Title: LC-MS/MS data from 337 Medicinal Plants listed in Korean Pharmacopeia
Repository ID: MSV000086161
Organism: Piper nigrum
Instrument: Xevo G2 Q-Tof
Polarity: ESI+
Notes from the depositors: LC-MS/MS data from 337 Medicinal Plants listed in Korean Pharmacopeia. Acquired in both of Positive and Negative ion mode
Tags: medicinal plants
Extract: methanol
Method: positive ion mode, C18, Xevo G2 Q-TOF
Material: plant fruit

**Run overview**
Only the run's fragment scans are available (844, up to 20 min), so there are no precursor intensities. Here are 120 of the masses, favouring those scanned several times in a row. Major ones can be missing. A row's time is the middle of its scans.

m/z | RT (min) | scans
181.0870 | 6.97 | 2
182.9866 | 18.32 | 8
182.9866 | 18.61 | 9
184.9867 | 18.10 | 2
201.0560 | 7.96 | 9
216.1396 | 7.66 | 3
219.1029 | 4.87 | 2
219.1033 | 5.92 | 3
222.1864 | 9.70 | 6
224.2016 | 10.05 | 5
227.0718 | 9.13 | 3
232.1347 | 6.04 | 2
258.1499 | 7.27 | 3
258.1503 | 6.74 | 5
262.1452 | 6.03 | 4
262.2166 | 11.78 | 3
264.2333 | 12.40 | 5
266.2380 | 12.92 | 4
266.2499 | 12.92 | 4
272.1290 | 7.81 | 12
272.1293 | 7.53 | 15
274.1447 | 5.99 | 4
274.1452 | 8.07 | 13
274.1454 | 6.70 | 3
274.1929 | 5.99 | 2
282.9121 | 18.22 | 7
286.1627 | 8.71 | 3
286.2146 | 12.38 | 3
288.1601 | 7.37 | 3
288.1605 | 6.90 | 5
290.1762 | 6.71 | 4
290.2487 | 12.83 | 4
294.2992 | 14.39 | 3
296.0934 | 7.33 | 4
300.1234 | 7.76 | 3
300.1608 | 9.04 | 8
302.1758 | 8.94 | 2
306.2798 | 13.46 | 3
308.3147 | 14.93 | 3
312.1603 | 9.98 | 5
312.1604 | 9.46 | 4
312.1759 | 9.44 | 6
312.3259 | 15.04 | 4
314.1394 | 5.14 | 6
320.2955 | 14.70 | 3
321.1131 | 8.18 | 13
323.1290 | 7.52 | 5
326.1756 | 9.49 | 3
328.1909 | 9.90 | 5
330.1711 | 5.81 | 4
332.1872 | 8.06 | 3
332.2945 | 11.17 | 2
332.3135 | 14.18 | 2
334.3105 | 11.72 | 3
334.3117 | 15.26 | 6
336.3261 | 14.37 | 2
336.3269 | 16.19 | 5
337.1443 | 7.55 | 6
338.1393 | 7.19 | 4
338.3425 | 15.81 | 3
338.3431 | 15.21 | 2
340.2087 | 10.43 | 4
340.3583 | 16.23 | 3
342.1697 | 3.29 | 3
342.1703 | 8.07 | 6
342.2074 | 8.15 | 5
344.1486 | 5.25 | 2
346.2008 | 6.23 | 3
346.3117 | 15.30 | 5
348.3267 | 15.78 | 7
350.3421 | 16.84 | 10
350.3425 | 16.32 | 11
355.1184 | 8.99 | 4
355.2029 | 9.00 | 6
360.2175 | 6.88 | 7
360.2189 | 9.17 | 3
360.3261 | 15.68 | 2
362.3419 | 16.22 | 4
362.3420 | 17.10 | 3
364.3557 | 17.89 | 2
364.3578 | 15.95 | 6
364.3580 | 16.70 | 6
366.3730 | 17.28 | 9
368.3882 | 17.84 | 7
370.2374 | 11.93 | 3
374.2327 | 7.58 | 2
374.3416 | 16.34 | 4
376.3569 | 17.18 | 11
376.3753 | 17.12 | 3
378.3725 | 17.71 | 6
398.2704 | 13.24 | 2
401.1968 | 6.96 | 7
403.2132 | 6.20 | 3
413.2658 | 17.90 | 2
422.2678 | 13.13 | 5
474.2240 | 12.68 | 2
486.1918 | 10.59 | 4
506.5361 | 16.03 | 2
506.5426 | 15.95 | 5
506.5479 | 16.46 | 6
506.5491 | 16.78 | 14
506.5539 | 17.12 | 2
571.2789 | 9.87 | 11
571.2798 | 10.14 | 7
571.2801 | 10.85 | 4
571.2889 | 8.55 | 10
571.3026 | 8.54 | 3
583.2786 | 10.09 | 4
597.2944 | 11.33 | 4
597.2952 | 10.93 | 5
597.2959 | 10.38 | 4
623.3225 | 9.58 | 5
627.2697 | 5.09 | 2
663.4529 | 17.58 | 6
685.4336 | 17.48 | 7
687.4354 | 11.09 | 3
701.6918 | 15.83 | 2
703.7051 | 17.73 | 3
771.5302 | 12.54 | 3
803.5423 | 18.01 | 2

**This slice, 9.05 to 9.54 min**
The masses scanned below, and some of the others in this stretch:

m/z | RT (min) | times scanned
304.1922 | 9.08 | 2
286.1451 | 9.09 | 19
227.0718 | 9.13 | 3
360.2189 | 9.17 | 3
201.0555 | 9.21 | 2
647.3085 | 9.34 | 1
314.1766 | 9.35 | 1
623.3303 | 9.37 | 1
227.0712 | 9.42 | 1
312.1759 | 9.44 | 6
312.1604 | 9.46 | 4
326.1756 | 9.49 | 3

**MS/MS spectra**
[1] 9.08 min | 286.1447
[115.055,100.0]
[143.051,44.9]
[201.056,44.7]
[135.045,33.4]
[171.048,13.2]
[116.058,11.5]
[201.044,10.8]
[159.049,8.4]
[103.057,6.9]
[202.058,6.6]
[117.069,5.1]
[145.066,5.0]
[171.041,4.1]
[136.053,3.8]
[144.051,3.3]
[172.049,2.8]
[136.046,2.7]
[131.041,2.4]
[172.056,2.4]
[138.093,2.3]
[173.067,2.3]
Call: Level 3: C17H19NO3 | [M+H]+ | Piperine or isomer | O=C(C=CC=Cc1ccc2c(c1)OCO2)N1CCCCC1.
Peak assignments: 115.055 C9H7+ loss of C8H13NO3; 135.045 C8H7O2+ loss of C9H13NO; 143.051 C10H7O+ loss of C7H13NO2; 201.056 C12H9O3+ loss of C5H11N

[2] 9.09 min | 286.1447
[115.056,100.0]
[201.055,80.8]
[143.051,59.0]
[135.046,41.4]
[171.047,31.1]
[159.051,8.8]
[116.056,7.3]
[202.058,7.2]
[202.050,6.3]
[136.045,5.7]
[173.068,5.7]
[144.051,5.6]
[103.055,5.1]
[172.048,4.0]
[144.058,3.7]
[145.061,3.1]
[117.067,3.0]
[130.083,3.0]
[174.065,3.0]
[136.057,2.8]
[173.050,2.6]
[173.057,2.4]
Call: [M+H]+ of C17H19NO3. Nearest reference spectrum Piperine, O=C(C=CC=Cc1ccc2c(c1)OCO2)N1CCCCC1; the fit is partial, so an isomer is as likely. Belongs to Alkaloids and derivatives.
Peak assignments: 103.055 C8H7+ loss of C9H13NO3; 115.056 C9H7+ loss of C8H13NO3; 135.046 C8H7O2+ loss of C9H13NO; 143.051 C10H7O+ loss of C7H13NO2; 201.055 C12H9O3+ loss of C5H11N

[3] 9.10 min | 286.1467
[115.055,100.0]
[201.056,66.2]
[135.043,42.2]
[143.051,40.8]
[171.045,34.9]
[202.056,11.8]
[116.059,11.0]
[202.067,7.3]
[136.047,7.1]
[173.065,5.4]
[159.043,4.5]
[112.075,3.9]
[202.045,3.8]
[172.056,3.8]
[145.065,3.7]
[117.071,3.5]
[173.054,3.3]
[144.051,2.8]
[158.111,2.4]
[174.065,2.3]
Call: Ion formula C17H20NO3+; adduct and structure open.
Peak assignments: 115.055 C9H7+ loss of C8H13NO3; 143.051 C10H7O+ loss of C7H13NO2; 171.045 C11H7O2+ loss of C6H13NO; 201.056 C12H9O3+ loss of C5H11N; 202.067 C15H8N+

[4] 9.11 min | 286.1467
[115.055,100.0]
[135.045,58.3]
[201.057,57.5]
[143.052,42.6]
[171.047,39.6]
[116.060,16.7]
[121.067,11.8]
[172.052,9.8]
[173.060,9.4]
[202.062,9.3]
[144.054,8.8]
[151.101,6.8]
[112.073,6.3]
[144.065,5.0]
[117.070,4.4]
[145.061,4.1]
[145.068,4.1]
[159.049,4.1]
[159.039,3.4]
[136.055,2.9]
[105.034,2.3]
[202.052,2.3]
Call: Ion formula C17H20NO3+; adduct and structure open. Likely class: Benzodioxoles.
Peak assignments: 115.055 C9H7+ loss of C8H13NO3; 117.070 C9H9+ loss of C8H11NO3; 121.067 C8H9O+ loss of C9H11NO2; 135.045 C8H7O2+ loss of C9H13NO; 143.052 C10H7O+ loss of C7H13NO2; 144.065 C6H10NO3+ loss of C11H10; 171.047 C11H7O2+ loss of C6H13NO; 173.060 C11H9O2+ loss of C6H11NO; 201.057 C12H9O3+ loss of C5H11N

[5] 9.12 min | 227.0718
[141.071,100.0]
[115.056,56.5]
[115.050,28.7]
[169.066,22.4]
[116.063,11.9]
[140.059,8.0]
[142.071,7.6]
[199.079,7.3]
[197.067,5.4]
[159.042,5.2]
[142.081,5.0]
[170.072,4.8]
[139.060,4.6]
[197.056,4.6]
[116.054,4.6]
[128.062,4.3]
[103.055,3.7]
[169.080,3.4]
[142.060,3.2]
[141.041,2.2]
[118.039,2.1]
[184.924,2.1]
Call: Tentative composition C14H11O3+.
Peak assignments: 115.056 C9H7+ loss of C5H4O3; 141.071 C11H9+ loss of C3H2O3; 169.066 C12H9O+ loss of C2H2O2

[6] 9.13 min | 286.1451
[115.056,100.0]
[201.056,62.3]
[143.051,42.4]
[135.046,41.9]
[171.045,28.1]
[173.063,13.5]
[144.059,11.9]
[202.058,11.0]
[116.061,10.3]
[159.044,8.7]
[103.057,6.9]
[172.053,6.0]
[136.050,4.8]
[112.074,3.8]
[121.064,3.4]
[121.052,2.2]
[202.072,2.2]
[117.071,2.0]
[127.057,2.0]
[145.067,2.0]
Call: [M+H]+, C17H19NO3, O=C(C=CC=Cc1ccc2c(c1)OCO2)N1CCCCC1, Piperine [level 2] A positional isomer or stereoisomer could give the same spectrum.
Peak assignments: 115.056 C9H7+ loss of C8H13NO3; 117.071 C9H9+ loss of C8H11NO3; 135.046 C8H7O2+ loss of C9H13NO; 143.051 C10H7O+ loss of C7H13NO2; 159.044 C10H7O2+ loss of C7H13NO; 171.045 C11H7O2+ loss of C6H13NO; 201.056 C12H9O3+ (*C(=O)C=CC=Cc1ccc2c(c1)OCO2)

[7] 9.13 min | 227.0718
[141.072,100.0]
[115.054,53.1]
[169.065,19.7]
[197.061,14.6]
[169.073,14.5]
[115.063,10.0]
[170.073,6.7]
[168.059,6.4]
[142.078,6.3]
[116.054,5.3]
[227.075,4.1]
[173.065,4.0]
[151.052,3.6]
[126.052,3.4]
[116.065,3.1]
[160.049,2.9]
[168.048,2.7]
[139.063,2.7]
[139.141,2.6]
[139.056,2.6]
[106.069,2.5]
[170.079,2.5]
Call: Ion formula C14H11O3+; adduct and structure open.
Peak assignments: 115.054 C9H7+ loss of C5H4O3; 141.072 C11H9+ loss of C3H2O3; 169.065 C12H9O+ loss of C2H2O2; 197.061 C13H9O2+ loss of CH2O
Ranked candidates: O=C1C=CCC(C=Cc2ccc3c(c2)OCO3)O1 as [M+H-H2O]+ 0.10; 3-(1,3-benzodioxol-5-yl)benzaldehyde, O=Cc1cccc(-c2ccc3c(c2)OCO3)c1 as [M+H]+ 0.06; 6-phenyl-1,3-benzodioxole-5-carbaldehyde, O=Cc1cc2c(cc1-c1ccccc1)OCO2 as [M+H]+ 0.05; 4-(1,3-benzodioxol-5-yl)benzaldehyde, O=Cc1ccc(-c2ccc3c(c2)OCO3)cc1 as [M+H]+ 0.04; 7-(1,3-benzodioxol-5-yl)hepta-2,4,6-trienoic acid, O=C(O)C=CC=CC=Cc1ccc2c(c1)OCO2 as [M+H-H2O]+ 0.04; other 0.71

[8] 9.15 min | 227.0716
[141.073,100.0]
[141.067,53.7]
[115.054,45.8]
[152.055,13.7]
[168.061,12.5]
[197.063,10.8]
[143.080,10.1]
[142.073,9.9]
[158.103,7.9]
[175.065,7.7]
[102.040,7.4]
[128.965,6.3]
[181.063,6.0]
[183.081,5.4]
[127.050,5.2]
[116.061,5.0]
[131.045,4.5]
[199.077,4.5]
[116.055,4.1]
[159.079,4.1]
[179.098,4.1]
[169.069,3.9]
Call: Ion formula C14H11O3+; adduct and structure open. This scan alone may not settle the call. Much of the strong signal is not assigned to this ion.

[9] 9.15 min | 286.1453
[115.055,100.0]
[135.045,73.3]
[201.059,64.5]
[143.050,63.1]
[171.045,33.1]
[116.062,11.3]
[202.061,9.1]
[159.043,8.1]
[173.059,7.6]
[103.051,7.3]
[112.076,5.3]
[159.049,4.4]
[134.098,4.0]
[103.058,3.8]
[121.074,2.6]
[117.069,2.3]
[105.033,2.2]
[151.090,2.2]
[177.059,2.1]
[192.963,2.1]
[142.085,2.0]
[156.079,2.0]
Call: Putatively Piperine (C17H19NO3, [M+H]+): O=C(C=CC=Cc1ccc2c(c1)OCO2)N1CCCCC1. (Alkaloids and derivatives).
Peak assignments: 105.033 C7H5O+ loss of C10H15NO2; 112.076 C6H10NO+ (*C(=O)N1CCCCC1); 115.055 C9H7+ loss of C8H13NO3; 117.069 C9H9+ loss of C8H11NO3; 135.045 C8H7O2+ loss of C9H13NO; 143.050 C10H7O+ loss of C7H13NO2; 171.045 C11H7O2+ loss of C6H13NO

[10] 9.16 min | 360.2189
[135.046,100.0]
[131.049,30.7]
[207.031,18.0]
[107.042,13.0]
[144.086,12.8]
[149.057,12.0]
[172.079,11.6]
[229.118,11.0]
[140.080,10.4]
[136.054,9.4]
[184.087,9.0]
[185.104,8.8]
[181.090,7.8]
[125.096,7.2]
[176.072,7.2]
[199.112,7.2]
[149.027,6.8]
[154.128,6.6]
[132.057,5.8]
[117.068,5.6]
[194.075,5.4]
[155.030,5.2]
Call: Tentative composition C21H30NO4+.
Peak assignments: 125.096 C8H13O+; 131.049 C9H7O+; 135.046 C8H7O2+; 176.072 C10H10NO2+ loss of C11H20O2; 199.112 C14H15O+ loss of C7H15NO3

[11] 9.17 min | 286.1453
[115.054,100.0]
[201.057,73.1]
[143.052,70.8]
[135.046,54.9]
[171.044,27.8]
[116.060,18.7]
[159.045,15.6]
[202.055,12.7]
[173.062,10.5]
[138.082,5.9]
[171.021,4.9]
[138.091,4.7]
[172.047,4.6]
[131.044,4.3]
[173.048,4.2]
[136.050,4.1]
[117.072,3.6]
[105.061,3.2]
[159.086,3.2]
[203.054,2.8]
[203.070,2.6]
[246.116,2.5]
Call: Ion formula C17H20NO3+; adduct and structure open.
Peak assignments: 115.054 C9H7+ loss of C8H13NO3; 135.046 C8H7O2+ loss of C9H13NO; 159.045 C10H7O2+ loss of C7H13NO; 171.044 C11H7O2+ loss of C6H13NO; 173.062 C11H9O2+ loss of C6H11NO; 201.057 C12H9O3+ loss of C5H11N

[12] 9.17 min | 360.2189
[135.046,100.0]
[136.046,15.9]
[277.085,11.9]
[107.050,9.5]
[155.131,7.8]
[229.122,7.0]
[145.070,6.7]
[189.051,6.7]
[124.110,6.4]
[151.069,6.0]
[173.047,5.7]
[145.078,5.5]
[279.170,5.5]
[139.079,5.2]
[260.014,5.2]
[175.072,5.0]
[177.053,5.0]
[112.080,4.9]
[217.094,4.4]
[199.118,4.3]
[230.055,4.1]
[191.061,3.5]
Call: Tentative composition C21H30NO4+.
Peak assignments: 107.050 C7H7O+; 135.046 C8H7O2+; 229.122 C15H17O2+ loss of C6H13NO2

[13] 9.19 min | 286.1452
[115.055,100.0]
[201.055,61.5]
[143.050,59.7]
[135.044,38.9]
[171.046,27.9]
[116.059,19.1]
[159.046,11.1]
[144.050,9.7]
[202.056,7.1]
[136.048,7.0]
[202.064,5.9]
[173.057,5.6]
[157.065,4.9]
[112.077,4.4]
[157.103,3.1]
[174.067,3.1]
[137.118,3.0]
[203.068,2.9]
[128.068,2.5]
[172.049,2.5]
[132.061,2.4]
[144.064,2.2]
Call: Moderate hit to Piperine, C(=O)(C=CC=Cc1ccc2c(c1)OCO2)N1CCCCC1; C17H19NO3 as [M+H]+. The formula is firmer than the structure. Class: Alkaloids and derivatives.
Peak assignments: 112.077 C6H10NO+ loss of C11H10O2; 115.055 C9H7+ loss of C8H13NO3; 135.044 C8H7O2+ loss of C9H13NO; 143.050 C10H7O+ loss of C7H13NO2; 159.046 C10H7O2+ loss of C7H13NO; 171.046 C11H7O2+ loss of C6H13NO; 201.055 C12H9O3+ loss of C5H11N

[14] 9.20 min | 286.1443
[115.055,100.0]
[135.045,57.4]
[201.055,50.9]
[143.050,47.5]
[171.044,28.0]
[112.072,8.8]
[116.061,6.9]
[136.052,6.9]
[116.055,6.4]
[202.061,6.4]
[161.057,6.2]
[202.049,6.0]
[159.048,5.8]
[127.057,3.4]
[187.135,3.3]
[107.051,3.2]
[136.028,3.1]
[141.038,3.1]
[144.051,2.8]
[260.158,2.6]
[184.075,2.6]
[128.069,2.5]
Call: Ion formula C17H20NO3+; adduct and structure open. Likely class: Benzodioxoles.
Peak assignments: 115.055 C9H7+ loss of C8H13NO3; 135.045 C8H7O2+ loss of C9H13NO; 143.050 C10H7O+ loss of C7H13NO2; 201.055 C12H9O3+ loss of C5H11N

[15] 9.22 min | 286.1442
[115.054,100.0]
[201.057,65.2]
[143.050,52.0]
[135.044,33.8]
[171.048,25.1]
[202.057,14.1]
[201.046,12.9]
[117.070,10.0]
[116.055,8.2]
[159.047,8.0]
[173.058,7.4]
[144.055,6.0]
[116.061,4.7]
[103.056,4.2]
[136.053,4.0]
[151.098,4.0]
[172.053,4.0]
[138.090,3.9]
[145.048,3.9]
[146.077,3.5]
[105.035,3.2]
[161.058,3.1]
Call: Ion formula C17H20NO3+; adduct and structure open. Likely class: Benzodioxoles.
Peak assignments: 103.056 C8H7+ loss of C9H13NO3; 115.054 C9H7+ loss of C8H13NO3; 117.070 C9H9+ loss of C8H11NO3; 135.044 C8H7O2+ loss of C9H13NO; 143.050 C10H7O+ loss of C7H13NO2; 201.057 C12H9O3+ loss of C5H11N

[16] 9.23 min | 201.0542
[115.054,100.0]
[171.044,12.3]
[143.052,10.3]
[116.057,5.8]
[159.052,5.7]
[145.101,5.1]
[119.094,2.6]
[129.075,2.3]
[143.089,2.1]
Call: Tentative composition C12H9O3+. The call may need more than this one scan.
Peak assignments: 115.054 C9H7+ loss of C3H2O3; 171.044 C11H7O2+ loss of CH2O

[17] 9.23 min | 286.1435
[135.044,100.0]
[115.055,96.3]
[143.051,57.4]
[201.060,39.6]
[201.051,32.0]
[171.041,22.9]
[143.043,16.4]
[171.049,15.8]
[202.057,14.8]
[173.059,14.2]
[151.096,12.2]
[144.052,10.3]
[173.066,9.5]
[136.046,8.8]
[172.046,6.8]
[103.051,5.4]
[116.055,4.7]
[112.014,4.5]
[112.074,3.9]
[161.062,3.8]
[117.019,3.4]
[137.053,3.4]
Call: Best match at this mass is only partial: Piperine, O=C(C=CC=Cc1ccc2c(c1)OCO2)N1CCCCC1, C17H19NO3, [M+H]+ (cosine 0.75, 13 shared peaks). Tentative formulas, best first: C17H20NO3+ 0.76. If right, neutral C17H19NO3, [M+H]+. Under C17H20NO3+: peaks explained: 143.051 C10H7O+, 135.044 C8H7O2+, 115.055 C9H7+.

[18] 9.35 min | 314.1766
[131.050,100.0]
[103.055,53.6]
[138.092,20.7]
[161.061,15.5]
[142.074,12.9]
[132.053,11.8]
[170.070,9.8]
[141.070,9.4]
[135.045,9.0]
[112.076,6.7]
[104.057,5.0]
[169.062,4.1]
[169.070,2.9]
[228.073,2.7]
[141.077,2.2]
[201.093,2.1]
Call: Ion formula C19H24NO3+; adduct and structure open. Likely class: Benzodioxoles.
Peak assignments: 103.055 C8H7+; 112.076 C6H10NO+; 131.050 C9H7O+ loss of C10H17NO2; 135.045 C8H7O2+ loss of C11H17NO; 138.092 C8H12NO+ loss of C11H12O2; 141.070 C11H9+ loss of C8H15NO3; 161.061 C10H9O2+ loss of C9H15NO

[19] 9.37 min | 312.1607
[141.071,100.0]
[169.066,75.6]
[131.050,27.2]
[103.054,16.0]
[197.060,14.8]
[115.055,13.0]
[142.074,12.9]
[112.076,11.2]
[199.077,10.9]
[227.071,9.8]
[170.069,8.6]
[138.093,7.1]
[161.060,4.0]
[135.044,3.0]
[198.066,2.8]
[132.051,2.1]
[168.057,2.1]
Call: Ion formula C19H22NO3+; adduct and structure open.
Peak assignments: 103.054 C8H7+; 112.076 C6H10NO+; 115.055 C9H7+ loss of C10H15NO3; 131.050 C9H7O+ loss of C10H15NO2; 138.093 C8H12NO+ loss of C11H10O2; 141.071 C11H9+ loss of C8H13NO3; 161.060 C10H9O2+ loss of C9H13NO; 169.066 C12H9O+ loss of C7H13NO2; 197.060 C13H9O2+ loss of C6H13NO; 199.077 C13H11O2+ loss of C6H11NO; 227.071 C14H11O3+ loss of C5H11N

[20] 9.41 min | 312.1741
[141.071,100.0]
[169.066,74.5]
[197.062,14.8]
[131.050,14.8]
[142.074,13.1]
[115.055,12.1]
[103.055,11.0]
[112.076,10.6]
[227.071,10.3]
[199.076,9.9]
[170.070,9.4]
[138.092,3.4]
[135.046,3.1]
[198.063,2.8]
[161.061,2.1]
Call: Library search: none. Tentative formulas, best first: C15H26N3O2S+ 0.21. Low-mass fragments fit 141.071 C11H9+.

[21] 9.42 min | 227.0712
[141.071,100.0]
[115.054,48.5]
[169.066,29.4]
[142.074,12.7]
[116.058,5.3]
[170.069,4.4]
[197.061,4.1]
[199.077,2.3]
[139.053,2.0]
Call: Ion formula C14H11O3+; adduct and structure open.
Peak assignments: 115.054 C9H7+ loss of C5H4O3; 141.071 C11H9+ loss of C3H2O3; 169.066 C12H9O+ loss of C2H2O2; 197.061 C13H9O2+ loss of CH2O

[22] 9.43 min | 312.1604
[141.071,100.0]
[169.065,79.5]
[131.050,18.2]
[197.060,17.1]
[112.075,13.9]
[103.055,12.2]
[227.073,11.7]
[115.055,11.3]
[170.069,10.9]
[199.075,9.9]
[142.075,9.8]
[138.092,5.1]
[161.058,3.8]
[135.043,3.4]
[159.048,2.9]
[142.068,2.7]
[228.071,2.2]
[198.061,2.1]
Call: Ion formula C19H22NO3+; adduct and structure open. Likely class: Benzodioxoles.
Peak assignments: 103.055 C8H7+; 112.075 C6H10NO+; 115.055 C9H7+ loss of C10H15NO3; 131.050 C9H7O+ loss of C10H15NO2; 138.092 C8H12NO+ loss of C11H10O2; 141.071 C11H9+ loss of C8H13NO3; 169.065 C12H9O+ loss of C7H13NO2; 197.060 C13H9O2+ loss of C6H13NO; 199.075 C13H11O2+ loss of C6H11NO; 227.073 C14H11O3+ loss of C5H11N

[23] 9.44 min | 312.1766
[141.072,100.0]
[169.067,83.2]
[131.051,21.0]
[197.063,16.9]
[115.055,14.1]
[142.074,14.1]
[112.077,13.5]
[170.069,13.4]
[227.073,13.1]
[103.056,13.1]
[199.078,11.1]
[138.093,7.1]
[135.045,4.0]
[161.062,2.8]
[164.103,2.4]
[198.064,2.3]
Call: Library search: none. No formula scored well. Low-mass fragments fit 141.072 C11H9+, 115.055 C9H7+, 112.077 C6H10NO+.

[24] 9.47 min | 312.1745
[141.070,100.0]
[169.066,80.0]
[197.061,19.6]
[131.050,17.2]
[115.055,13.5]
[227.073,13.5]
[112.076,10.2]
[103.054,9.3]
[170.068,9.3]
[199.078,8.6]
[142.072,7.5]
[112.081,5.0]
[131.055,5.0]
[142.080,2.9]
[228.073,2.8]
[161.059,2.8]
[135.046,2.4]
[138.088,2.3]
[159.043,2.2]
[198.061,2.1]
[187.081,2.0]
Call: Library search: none. Tentative formulas, best first: C15H26N3O2S+ 0.16. Low-mass fragments fit 115.055 C9H7+.

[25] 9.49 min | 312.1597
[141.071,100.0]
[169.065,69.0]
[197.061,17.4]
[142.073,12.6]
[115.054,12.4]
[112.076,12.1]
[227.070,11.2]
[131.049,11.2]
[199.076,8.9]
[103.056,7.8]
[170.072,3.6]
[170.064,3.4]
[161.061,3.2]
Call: [M+H]+ of C19H21NO3; a weak lead is Piperettine, O=C(C=CC=CC=Cc1ccc2c(c1)OCO2)N1CCCCC1 or something close to it. Likely class: Benzodioxoles.
Peak assignments: 103.056 C8H7+; 112.076 C6H10NO+; 115.054 C9H7+ loss of C10H15NO3; 131.049 C9H7O+ loss of C10H15NO2; 141.071 C11H9+ loss of C8H13NO3; 169.065 C12H9O+ loss of C7H13NO2; 197.061 C13H9O2+ loss of C6H13NO; 199.076 C13H11O2+ loss of C6H11NO; 227.070 C14H11O3+ loss of C5H11N
Ranked candidates for C19H21NO3 [M+H]+: Piperettine, O=C(C=CC=CC=Cc1ccc2c(c1)OCO2)N1CCCCC1 0.41; other 0.59

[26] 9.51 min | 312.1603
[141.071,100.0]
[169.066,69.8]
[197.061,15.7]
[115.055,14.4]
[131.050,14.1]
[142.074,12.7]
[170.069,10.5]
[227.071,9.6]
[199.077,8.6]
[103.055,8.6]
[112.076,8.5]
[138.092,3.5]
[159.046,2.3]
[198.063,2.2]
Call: Ion formula C19H22NO3+; adduct and structure open. Likely class: Benzodioxoles.
Peak assignments: 103.055 C8H7+; 112.076 C6H10NO+; 115.055 C9H7+ loss of C10H15NO3; 131.050 C9H7O+ loss of C10H15NO2; 141.071 C11H9+ loss of C8H13NO3; 169.066 C12H9O+ loss of C7H13NO2; 197.061 C13H9O2+ loss of C6H13NO; 199.077 C13H11O2+ loss of C6H11NO; 227.071 C14H11O3+ loss of C5H11N

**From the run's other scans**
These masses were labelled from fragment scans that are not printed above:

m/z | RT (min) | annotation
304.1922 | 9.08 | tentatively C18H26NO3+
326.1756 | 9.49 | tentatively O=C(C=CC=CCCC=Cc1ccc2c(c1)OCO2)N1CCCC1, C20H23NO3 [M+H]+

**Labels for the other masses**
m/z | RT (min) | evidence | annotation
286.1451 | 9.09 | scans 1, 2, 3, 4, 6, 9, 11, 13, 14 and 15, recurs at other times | putatively Piperine, C17H19NO3 [M+H]+ (perhaps background, or a peak's tail)
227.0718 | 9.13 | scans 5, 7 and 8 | tentatively C14H11O3+
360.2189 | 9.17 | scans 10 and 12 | tentatively C21H30NO4+
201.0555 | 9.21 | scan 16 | tentatively C12H9O3+
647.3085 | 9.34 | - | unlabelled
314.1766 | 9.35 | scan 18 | C19H24NO3+
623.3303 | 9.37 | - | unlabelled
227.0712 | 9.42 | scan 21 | C14H11O3+
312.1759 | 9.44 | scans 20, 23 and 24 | unlabelled
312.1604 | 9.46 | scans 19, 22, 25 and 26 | tentatively Piperettine or an isomer, C19H21NO3 [M+H]+